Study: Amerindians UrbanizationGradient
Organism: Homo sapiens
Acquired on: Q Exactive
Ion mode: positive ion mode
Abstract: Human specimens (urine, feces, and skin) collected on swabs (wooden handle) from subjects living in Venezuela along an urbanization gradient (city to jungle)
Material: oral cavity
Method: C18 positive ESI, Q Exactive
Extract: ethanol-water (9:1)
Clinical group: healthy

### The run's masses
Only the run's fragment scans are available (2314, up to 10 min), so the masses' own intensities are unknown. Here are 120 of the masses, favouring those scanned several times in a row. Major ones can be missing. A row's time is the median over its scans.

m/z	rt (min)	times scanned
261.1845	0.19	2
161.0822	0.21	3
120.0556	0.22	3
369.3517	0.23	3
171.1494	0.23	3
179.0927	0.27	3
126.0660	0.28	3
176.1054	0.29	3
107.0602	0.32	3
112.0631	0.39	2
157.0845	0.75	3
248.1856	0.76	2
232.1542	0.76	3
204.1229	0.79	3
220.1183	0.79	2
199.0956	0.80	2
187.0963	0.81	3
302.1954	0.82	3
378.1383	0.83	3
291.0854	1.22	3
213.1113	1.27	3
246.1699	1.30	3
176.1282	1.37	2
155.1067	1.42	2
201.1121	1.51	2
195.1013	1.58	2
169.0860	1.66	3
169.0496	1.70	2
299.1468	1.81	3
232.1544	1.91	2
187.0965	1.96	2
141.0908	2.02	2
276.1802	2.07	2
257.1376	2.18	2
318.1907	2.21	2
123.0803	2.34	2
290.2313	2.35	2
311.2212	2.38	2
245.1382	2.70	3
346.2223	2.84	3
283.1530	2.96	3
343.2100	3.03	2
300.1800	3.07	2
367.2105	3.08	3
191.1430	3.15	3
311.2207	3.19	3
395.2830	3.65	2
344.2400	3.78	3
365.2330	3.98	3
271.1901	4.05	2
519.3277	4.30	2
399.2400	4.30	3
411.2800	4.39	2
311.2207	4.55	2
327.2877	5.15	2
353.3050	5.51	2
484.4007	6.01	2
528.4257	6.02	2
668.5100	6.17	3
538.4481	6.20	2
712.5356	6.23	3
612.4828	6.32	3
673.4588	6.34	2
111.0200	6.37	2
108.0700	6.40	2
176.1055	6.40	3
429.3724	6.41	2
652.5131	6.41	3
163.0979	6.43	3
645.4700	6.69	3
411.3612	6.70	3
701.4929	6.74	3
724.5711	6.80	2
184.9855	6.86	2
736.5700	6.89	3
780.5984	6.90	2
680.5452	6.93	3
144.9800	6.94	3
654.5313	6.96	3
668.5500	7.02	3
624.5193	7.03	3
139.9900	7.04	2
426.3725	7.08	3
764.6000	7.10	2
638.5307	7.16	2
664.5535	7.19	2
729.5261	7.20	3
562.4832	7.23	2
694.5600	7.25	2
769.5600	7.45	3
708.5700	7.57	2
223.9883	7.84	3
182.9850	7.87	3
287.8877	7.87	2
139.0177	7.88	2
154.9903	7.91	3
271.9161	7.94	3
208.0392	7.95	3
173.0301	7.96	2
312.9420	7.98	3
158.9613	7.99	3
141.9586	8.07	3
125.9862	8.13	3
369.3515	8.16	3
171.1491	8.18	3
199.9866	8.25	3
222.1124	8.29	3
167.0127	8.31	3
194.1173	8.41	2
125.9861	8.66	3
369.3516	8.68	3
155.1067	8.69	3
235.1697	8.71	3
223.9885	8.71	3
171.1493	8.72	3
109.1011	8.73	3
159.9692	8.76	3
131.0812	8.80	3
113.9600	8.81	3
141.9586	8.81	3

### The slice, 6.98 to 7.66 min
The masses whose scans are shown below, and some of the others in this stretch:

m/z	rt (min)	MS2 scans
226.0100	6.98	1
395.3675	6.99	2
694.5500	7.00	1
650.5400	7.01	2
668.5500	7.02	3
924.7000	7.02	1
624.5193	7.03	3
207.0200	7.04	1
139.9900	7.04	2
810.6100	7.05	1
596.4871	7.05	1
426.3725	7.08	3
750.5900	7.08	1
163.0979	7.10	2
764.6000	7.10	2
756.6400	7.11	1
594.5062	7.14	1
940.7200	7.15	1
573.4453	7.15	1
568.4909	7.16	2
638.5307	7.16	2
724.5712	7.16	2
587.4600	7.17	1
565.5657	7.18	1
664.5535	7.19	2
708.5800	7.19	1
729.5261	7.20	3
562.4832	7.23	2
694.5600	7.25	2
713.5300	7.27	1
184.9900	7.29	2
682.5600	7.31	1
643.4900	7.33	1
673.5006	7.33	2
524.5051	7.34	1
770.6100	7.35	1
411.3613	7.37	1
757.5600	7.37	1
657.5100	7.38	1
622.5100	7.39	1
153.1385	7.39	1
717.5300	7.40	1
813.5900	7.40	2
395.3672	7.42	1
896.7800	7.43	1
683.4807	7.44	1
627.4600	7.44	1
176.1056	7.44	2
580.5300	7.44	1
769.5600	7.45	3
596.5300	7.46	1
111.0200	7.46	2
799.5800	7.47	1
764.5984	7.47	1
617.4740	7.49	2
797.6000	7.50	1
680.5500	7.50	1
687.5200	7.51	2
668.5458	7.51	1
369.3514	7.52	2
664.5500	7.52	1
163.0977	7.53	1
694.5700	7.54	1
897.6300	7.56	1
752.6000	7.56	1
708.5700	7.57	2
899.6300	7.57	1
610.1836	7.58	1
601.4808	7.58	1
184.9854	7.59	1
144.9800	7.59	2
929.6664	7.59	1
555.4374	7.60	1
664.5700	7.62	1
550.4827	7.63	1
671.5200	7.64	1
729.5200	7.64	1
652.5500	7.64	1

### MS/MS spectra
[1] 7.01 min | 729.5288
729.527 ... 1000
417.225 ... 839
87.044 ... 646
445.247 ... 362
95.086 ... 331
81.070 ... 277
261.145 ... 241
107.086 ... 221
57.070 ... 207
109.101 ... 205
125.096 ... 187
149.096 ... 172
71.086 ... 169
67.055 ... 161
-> Low-mass fragments fit 109.101 C8H13+, 107.086 C8H11+, 95.086 C7H11+, 87.044 C4H7O2+, 81.070 C6H9+, 71.086 C5H11+, 67.055 C5H7+, 57.070 C4H9+.

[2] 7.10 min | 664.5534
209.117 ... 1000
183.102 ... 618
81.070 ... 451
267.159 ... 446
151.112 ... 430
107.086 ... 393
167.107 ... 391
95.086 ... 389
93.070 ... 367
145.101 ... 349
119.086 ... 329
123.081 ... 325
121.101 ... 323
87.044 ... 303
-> Tentative composition C40H74NO6+. Estimated probability 0.53.
Peaks:
- 81.070 C6H9+
- 87.044 C4H7O2+
- 93.070 C7H9+
- 95.086 C7H11+
- 107.086 C8H11+
- 119.086 C9H11+
- 145.101 C11H13+
- 167.107 C10H15O2+
- 183.102 C10H15O3+
- 209.117 C12H17O3+
- 267.159 C15H23O4+

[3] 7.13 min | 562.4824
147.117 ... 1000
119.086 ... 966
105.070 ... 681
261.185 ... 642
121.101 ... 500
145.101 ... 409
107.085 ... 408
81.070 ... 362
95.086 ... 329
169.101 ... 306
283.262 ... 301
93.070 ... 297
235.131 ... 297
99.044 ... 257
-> C35H64NO4+; most likely C35H60O4 as [M+NH4]+. No structure assigned. Estimated probability 0.83.
Peaks:
- 81.070 C6H9+
- 93.070 C7H9+
- 95.086 C7H11+
- 99.044 C5H7O2+
- 105.070 C8H9+
- 107.085 C8H11+
- 119.086 C9H11+
- 145.101 C11H13+
- 147.117 C11H15+
- 169.101 C13H13+
- 261.185 C17H25O2+
- 283.262 C18H35O2+

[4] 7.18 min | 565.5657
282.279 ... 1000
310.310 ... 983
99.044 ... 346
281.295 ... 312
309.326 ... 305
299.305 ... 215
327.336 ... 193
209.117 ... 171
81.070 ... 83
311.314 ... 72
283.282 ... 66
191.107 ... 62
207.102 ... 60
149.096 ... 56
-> Likely N-[2-(hexadecanoylamino)ethyl]octadecanamide, CCCCCCCCCCCCCCCCCC(=O)NCCNC(=O)CCCCCCCCCCCCCCC or a close isomer (C36H72N2O2, [M+H]+). Estimated probability 0.71.
Peaks:
- 81.070 C6H9+
- 99.044 C5H7O2+
- 281.295 C18H37N2+
- 282.279 C18H36NO+
- 299.305 C18H39N2O+
- 309.326 C20H41N2+
- 310.310 C20H40NO+
- 327.336 C20H43N2O+

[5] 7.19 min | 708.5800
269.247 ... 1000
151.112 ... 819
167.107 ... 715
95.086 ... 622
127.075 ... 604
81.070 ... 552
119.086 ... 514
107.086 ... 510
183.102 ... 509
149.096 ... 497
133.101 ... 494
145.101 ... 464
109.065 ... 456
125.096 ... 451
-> Low-mass fragments fit 145.101 C11H13+, 127.075 C7H11O2+, 119.086 C9H11+, 107.086 C8H11+, 95.086 C7H11+, 81.070 C6H9+. Tentative formulas, best first: C42H78NO7+ 0.22.

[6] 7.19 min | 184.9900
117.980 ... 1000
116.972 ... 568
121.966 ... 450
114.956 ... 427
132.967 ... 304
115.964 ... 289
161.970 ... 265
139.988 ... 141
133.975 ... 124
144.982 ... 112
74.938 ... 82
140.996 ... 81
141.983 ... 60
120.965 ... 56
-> Likely inorganic or metal-containing ion. Estimated probability 0.80.

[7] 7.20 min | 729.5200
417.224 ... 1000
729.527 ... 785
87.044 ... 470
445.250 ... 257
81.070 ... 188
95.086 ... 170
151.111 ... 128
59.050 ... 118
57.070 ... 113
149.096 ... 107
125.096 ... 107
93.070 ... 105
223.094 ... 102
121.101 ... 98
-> Low-mass fragments fit 95.086 C7H11+, 93.070 C7H9+, 87.044 C4H7O2+, 81.070 C6H9+, 59.050 C3H7O+, 57.070 C4H9+.

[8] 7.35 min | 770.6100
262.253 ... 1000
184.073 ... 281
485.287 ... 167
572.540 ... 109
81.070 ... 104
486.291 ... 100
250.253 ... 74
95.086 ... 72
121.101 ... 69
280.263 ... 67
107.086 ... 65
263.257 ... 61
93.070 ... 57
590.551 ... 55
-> Tentative composition C44H84NO9+. A better scan would help confirm this. Estimated probability 0.73.
Peaks:
- 81.070 C6H9+
- 93.070 C7H9+
- 95.086 C7H11+
- 107.086 C8H11+
- 250.253 C17H32N+
- 262.253 C18H32N+
- 280.263 C18H34NO+
- 572.540 C38H70NO2+
- 590.551 C38H72NO3+

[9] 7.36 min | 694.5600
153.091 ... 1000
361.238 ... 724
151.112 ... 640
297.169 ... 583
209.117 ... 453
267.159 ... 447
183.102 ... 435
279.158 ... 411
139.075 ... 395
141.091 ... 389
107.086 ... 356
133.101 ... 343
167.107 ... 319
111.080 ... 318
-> Tentative formulas, best first: C41H76NO7+ 0.82. Top candidate: [M+H]+ of C41H75NO7. Assuming C41H76NO7+: assigned ions: 361.238 C22H33O4+, 297.169 C16H25O5+, 279.158 C16H23O4+, 267.159 C15H23O4+, 209.117 C12H17O3+, 183.102 C10H15O3+, 167.107 C10H15O2+, 141.091 C8H13O2+, 139.075 C8H11O2+, 111.080 C7H11O+, 107.086 C8H11+.

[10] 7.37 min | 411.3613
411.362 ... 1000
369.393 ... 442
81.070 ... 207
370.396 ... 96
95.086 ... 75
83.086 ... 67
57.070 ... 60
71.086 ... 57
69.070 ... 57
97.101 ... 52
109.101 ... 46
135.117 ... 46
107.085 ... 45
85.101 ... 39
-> C29H47O+; most likely C29H46O as [M+H]+. No structure assigned. Estimated probability 0.76. Class: Steroids and steroid derivatives.
Peaks:
- 57.070 C4H9+
- 69.070 C5H9+
- 71.086 C5H11+
- 81.070 C6H9+
- 83.086 C6H11+
- 85.101 C6H13+
- 95.086 C7H11+
- 97.101 C7H13+
- 107.085 C8H11+
- 109.101 C8H13+
- 135.117 C10H15+
- 411.362 precursor
Possible structures (probability):
- Stigmasta-3,5-dien-7-one, CCC(CCC(C)C1CCC2C3C(=O)C=C4C=CCCC4(C)C3CCC12C)C(C)C as [M+H]+: 0.32
- CCC(CCC(C)C1CCC2C3C(=O)C=C4CC(O)CCC4(C)C3CCC12C)C(C)C as [M+H-H2O]+: 0.06
- Stigmasta-4,6-dien-3-one, CCC(CCC(C)C1CCC2C3C=CC4=CC(=O)CCC4(C)C3CCC12C)C(C)C as [M+H]+: 0.04
- not listed: 0.58

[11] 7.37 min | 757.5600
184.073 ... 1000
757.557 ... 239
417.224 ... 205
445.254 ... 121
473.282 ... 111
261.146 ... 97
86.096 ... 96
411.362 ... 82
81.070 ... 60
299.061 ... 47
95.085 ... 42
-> Low-mass fragments fit 86.096 C5H12N+, 81.070 C6H9+.

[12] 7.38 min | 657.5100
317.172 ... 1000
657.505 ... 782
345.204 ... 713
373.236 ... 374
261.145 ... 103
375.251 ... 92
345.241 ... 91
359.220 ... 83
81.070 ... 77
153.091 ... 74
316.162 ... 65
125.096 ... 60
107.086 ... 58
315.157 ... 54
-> Low-mass fragments fit 107.086 C8H11+, 81.070 C6H9+.

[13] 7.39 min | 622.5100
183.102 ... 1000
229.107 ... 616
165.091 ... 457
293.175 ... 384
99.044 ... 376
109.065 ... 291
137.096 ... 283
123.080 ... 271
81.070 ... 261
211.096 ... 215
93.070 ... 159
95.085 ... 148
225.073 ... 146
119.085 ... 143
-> Low-mass fragments fit 119.085 C9H11+, 95.085 C7H11+, 93.070 C7H9+, 81.070 C6H9+.

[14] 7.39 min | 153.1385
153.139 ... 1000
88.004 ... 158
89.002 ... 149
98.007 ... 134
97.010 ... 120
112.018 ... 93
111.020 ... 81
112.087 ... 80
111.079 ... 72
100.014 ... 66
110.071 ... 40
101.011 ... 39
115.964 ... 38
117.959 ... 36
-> The ion is C9H17N2+. A better scan would help confirm this.

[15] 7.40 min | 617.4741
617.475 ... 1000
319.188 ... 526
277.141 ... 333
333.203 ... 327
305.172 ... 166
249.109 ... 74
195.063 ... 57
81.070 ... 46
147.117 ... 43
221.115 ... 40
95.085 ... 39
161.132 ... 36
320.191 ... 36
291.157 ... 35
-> Low-mass fragments fit 161.132 C12H17+, 147.117 C11H15+, 95.085 C7H11+, 81.070 C6H9+. Tentative formulas, best first: C36H66NaO6+ 0.15.

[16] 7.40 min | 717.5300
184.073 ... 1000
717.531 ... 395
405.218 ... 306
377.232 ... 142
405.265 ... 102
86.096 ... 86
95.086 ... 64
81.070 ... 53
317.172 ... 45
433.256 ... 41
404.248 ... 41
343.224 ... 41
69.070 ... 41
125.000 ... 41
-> Low-mass fragments fit 95.086 C7H11+, 86.096 C5H12N+, 81.070 C6H9+.

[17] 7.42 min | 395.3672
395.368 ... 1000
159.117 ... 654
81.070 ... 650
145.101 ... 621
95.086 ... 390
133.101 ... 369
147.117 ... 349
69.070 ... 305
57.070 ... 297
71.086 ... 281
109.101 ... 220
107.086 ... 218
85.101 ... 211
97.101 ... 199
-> C29H47+; most likely C29H50O2 as [M+H-2H2O]+. No structure assigned. Estimated probability 0.86. Class: Steroids and steroid derivatives.
Peaks:
- 57.070 C4H9+
- 69.070 C5H9+
- 71.086 C5H11+
- 81.070 C6H9+
- 85.101 C6H13+
- 95.086 C7H11+
- 97.101 C7H13+
- 107.086 C8H11+
- 109.101 C8H13+
- 145.101 C11H13+
- 147.117 C11H15+
- 159.117 C12H15+
- 395.368 precursor

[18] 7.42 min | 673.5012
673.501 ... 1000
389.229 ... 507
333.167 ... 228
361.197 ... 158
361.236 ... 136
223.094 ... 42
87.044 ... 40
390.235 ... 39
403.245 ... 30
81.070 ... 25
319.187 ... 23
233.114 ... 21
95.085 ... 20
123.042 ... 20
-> Low-mass fragments fit 87.044 C4H7O2+. Tentative formulas, best first: C39H70NaO7+ 0.23.

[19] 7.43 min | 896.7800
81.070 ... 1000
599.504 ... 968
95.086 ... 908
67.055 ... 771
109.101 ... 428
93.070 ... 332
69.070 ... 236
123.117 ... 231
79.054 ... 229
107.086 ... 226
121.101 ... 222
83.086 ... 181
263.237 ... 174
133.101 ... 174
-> Tentative composition C56H104NaO6+.

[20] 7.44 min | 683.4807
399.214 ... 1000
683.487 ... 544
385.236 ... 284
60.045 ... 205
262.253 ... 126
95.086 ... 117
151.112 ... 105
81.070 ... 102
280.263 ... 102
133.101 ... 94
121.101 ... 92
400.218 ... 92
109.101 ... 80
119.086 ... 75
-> Low-mass fragments fit 119.086 C9H11+, 109.101 C8H13+, 95.086 C7H11+, 81.070 C6H9+, 60.045 C2H6NO+.

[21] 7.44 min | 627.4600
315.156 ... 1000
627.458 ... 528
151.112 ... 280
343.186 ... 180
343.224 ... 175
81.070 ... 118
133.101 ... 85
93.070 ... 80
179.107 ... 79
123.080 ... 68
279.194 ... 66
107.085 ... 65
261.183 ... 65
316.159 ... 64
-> Low-mass fragments fit 107.085 C8H11+, 93.070 C7H9+, 81.070 C6H9+.

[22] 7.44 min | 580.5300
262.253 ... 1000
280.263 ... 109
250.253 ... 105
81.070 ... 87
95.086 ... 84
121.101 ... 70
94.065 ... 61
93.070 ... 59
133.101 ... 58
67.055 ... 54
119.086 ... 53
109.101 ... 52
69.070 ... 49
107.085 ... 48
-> C36H70NO4+; most likely C36H69NO4 as [M+H]+. No structure assigned. Estimated probability 0.99. Class: Fatty Acyls.
Peaks:
- 67.055 C5H7+
- 69.070 C5H9+
- 81.070 C6H9+
- 93.070 C7H9+
- 94.065 C6H8N+
- 95.086 C7H11+
- 107.085 C8H11+
- 109.101 C8H13+
- 119.086 C9H11+
- 250.253 C17H32N+
- 262.253 C18H32N+
- 280.263 C18H34NO+

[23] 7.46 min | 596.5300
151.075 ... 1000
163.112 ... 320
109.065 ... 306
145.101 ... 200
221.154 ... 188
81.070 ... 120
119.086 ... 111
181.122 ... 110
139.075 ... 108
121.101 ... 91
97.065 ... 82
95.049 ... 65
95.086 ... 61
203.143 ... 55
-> Low-mass fragments fit 163.112 C11H15O+, 145.101 C11H13+, 119.086 C9H11+, 95.086 C7H11+, 81.070 C6H9+.

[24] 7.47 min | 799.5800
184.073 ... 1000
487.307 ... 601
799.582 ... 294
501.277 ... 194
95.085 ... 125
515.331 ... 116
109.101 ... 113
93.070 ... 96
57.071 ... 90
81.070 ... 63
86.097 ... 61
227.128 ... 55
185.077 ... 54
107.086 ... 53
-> Low-mass fragments fit 109.101 C8H13+, 107.086 C8H11+, 95.085 C7H11+, 93.070 C7H9+, 86.097 C5H12N+, 81.070 C6H9+, 57.071 C4H9+.

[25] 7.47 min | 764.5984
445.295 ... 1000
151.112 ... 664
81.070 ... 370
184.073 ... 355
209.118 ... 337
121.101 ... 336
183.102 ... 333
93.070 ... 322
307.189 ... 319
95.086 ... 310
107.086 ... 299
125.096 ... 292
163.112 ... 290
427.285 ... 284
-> Low-mass fragments fit 107.086 C8H11+, 95.086 C7H11+, 93.070 C7H9+, 81.070 C6H9+.

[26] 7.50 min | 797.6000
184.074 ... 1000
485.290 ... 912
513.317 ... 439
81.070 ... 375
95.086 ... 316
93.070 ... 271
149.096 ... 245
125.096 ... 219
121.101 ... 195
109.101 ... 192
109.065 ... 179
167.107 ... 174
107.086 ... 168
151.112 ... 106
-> Low-mass fragments fit 109.101 C8H13+, 109.065 C7H9O+, 107.086 C8H11+, 95.086 C7H11+, 93.070 C7H9+, 81.070 C6H9+.

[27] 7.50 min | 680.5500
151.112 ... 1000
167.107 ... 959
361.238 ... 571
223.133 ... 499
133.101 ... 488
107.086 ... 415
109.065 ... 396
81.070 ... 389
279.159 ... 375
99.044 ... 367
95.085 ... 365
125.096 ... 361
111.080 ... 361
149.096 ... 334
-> Low-mass fragments fit 109.065 C7H9O+, 107.086 C8H11+, 95.085 C7H11+, 81.070 C6H9+.

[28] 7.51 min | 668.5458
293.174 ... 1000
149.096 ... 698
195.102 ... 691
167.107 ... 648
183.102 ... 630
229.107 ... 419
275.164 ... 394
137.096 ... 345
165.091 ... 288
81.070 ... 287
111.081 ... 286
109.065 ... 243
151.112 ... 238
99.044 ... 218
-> Tentative formulas, best first: C39H74NO7+ 0.87. Assuming C39H74NO7+: peaks explained: 293.174 C17H25O4+, 275.164 C17H23O3+, 229.107 C11H17O5+, 195.102 C11H15O3+, 183.102 C10H15O3+, 167.107 C10H15O2+, 165.091 C10H13O2+, 137.096 C9H13O+, 111.081 C7H11O+, 109.065 C7H9O+, 99.044 C5H7O2+, 81.070 C6H9+.

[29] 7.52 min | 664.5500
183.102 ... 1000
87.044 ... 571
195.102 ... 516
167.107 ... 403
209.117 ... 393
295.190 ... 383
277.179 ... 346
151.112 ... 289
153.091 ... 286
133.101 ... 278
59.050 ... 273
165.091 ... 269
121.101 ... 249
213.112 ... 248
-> Tentative composition C40H74NO6+. Estimated probability 0.53.
Peaks:
- 59.050 C3H7O+
- 87.044 C4H7O2+
- 165.091 C10H13O2+
- 167.107 C10H15O2+
- 183.102 C10H15O3+
- 195.102 C11H15O3+
- 209.117 C12H17O3+
- 213.112 C11H17O4+
- 277.179 C17H25O3+
- 295.190 C17H27O4+

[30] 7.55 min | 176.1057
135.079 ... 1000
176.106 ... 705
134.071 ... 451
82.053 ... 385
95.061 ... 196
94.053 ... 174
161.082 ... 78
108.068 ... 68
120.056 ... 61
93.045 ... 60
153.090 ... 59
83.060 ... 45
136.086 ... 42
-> Low-mass fragments fit 134.071 C7H8N3+.

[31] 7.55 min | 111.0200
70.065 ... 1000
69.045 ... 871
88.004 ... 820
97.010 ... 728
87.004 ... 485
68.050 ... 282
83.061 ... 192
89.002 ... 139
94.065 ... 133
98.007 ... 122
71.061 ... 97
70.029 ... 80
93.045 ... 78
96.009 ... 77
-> No annotation.

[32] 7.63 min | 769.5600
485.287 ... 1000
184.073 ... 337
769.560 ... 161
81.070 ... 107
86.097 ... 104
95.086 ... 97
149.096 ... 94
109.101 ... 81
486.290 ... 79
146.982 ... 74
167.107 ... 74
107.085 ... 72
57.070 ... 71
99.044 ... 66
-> Low-mass fragments fit 109.101 C8H13+, 107.085 C8H11+, 95.086 C7H11+, 86.097 C5H12N+, 81.070 C6H9+, 57.070 C4H9+.

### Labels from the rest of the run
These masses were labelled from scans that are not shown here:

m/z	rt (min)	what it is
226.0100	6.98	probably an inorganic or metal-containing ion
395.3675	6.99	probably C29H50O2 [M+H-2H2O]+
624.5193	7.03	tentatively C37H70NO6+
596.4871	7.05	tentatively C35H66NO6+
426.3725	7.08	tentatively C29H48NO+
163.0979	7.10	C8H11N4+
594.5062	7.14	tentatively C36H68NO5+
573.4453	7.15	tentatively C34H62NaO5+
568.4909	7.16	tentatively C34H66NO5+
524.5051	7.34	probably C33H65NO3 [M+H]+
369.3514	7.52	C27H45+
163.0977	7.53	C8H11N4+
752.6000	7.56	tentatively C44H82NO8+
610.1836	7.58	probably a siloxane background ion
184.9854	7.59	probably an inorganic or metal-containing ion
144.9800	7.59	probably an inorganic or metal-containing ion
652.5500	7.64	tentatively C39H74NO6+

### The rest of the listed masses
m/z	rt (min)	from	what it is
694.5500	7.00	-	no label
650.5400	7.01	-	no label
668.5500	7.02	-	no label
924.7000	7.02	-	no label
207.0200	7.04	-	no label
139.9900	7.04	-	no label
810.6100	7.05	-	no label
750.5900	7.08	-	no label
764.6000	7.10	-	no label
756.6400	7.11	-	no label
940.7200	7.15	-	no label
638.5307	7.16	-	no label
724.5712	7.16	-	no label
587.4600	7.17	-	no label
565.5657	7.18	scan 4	likely N-[2-(hexadecanoylamino)ethyl]octadecanamide or an isomer, C36H72N2O2 [M+H]+, usually a lab contaminant
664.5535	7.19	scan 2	tentatively C40H74NO6+
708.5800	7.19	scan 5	no label
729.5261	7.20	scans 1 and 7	no label
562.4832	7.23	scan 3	probably C35H60O4 [M+NH4]+
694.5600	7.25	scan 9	no label
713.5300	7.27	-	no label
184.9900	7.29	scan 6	probably an inorganic or metal-containing ion
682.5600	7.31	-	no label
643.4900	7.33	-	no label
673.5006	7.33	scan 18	no label
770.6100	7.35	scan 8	tentatively C44H84NO9+
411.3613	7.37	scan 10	probably C29H46O [M+H]+
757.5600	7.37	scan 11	no label
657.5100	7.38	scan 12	no label
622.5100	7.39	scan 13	no label
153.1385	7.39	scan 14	probably C9H17N2+
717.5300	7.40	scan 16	no label
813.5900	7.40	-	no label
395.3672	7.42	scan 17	probably C29H50O2 [M+H-2H2O]+
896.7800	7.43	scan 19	perhaps an isotope peak of C56H104NaO6+
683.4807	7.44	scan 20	no label
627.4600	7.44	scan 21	no label
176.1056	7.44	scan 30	no label
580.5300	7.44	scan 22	probably C36H69NO4 [M+H]+
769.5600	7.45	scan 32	no label
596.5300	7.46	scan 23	no label
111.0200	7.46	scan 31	no label
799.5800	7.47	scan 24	no label
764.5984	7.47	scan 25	no label
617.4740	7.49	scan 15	no label
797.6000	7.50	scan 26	no label
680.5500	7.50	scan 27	no label
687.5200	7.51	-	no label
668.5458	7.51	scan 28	no label
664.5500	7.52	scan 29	tentatively C40H74NO6+
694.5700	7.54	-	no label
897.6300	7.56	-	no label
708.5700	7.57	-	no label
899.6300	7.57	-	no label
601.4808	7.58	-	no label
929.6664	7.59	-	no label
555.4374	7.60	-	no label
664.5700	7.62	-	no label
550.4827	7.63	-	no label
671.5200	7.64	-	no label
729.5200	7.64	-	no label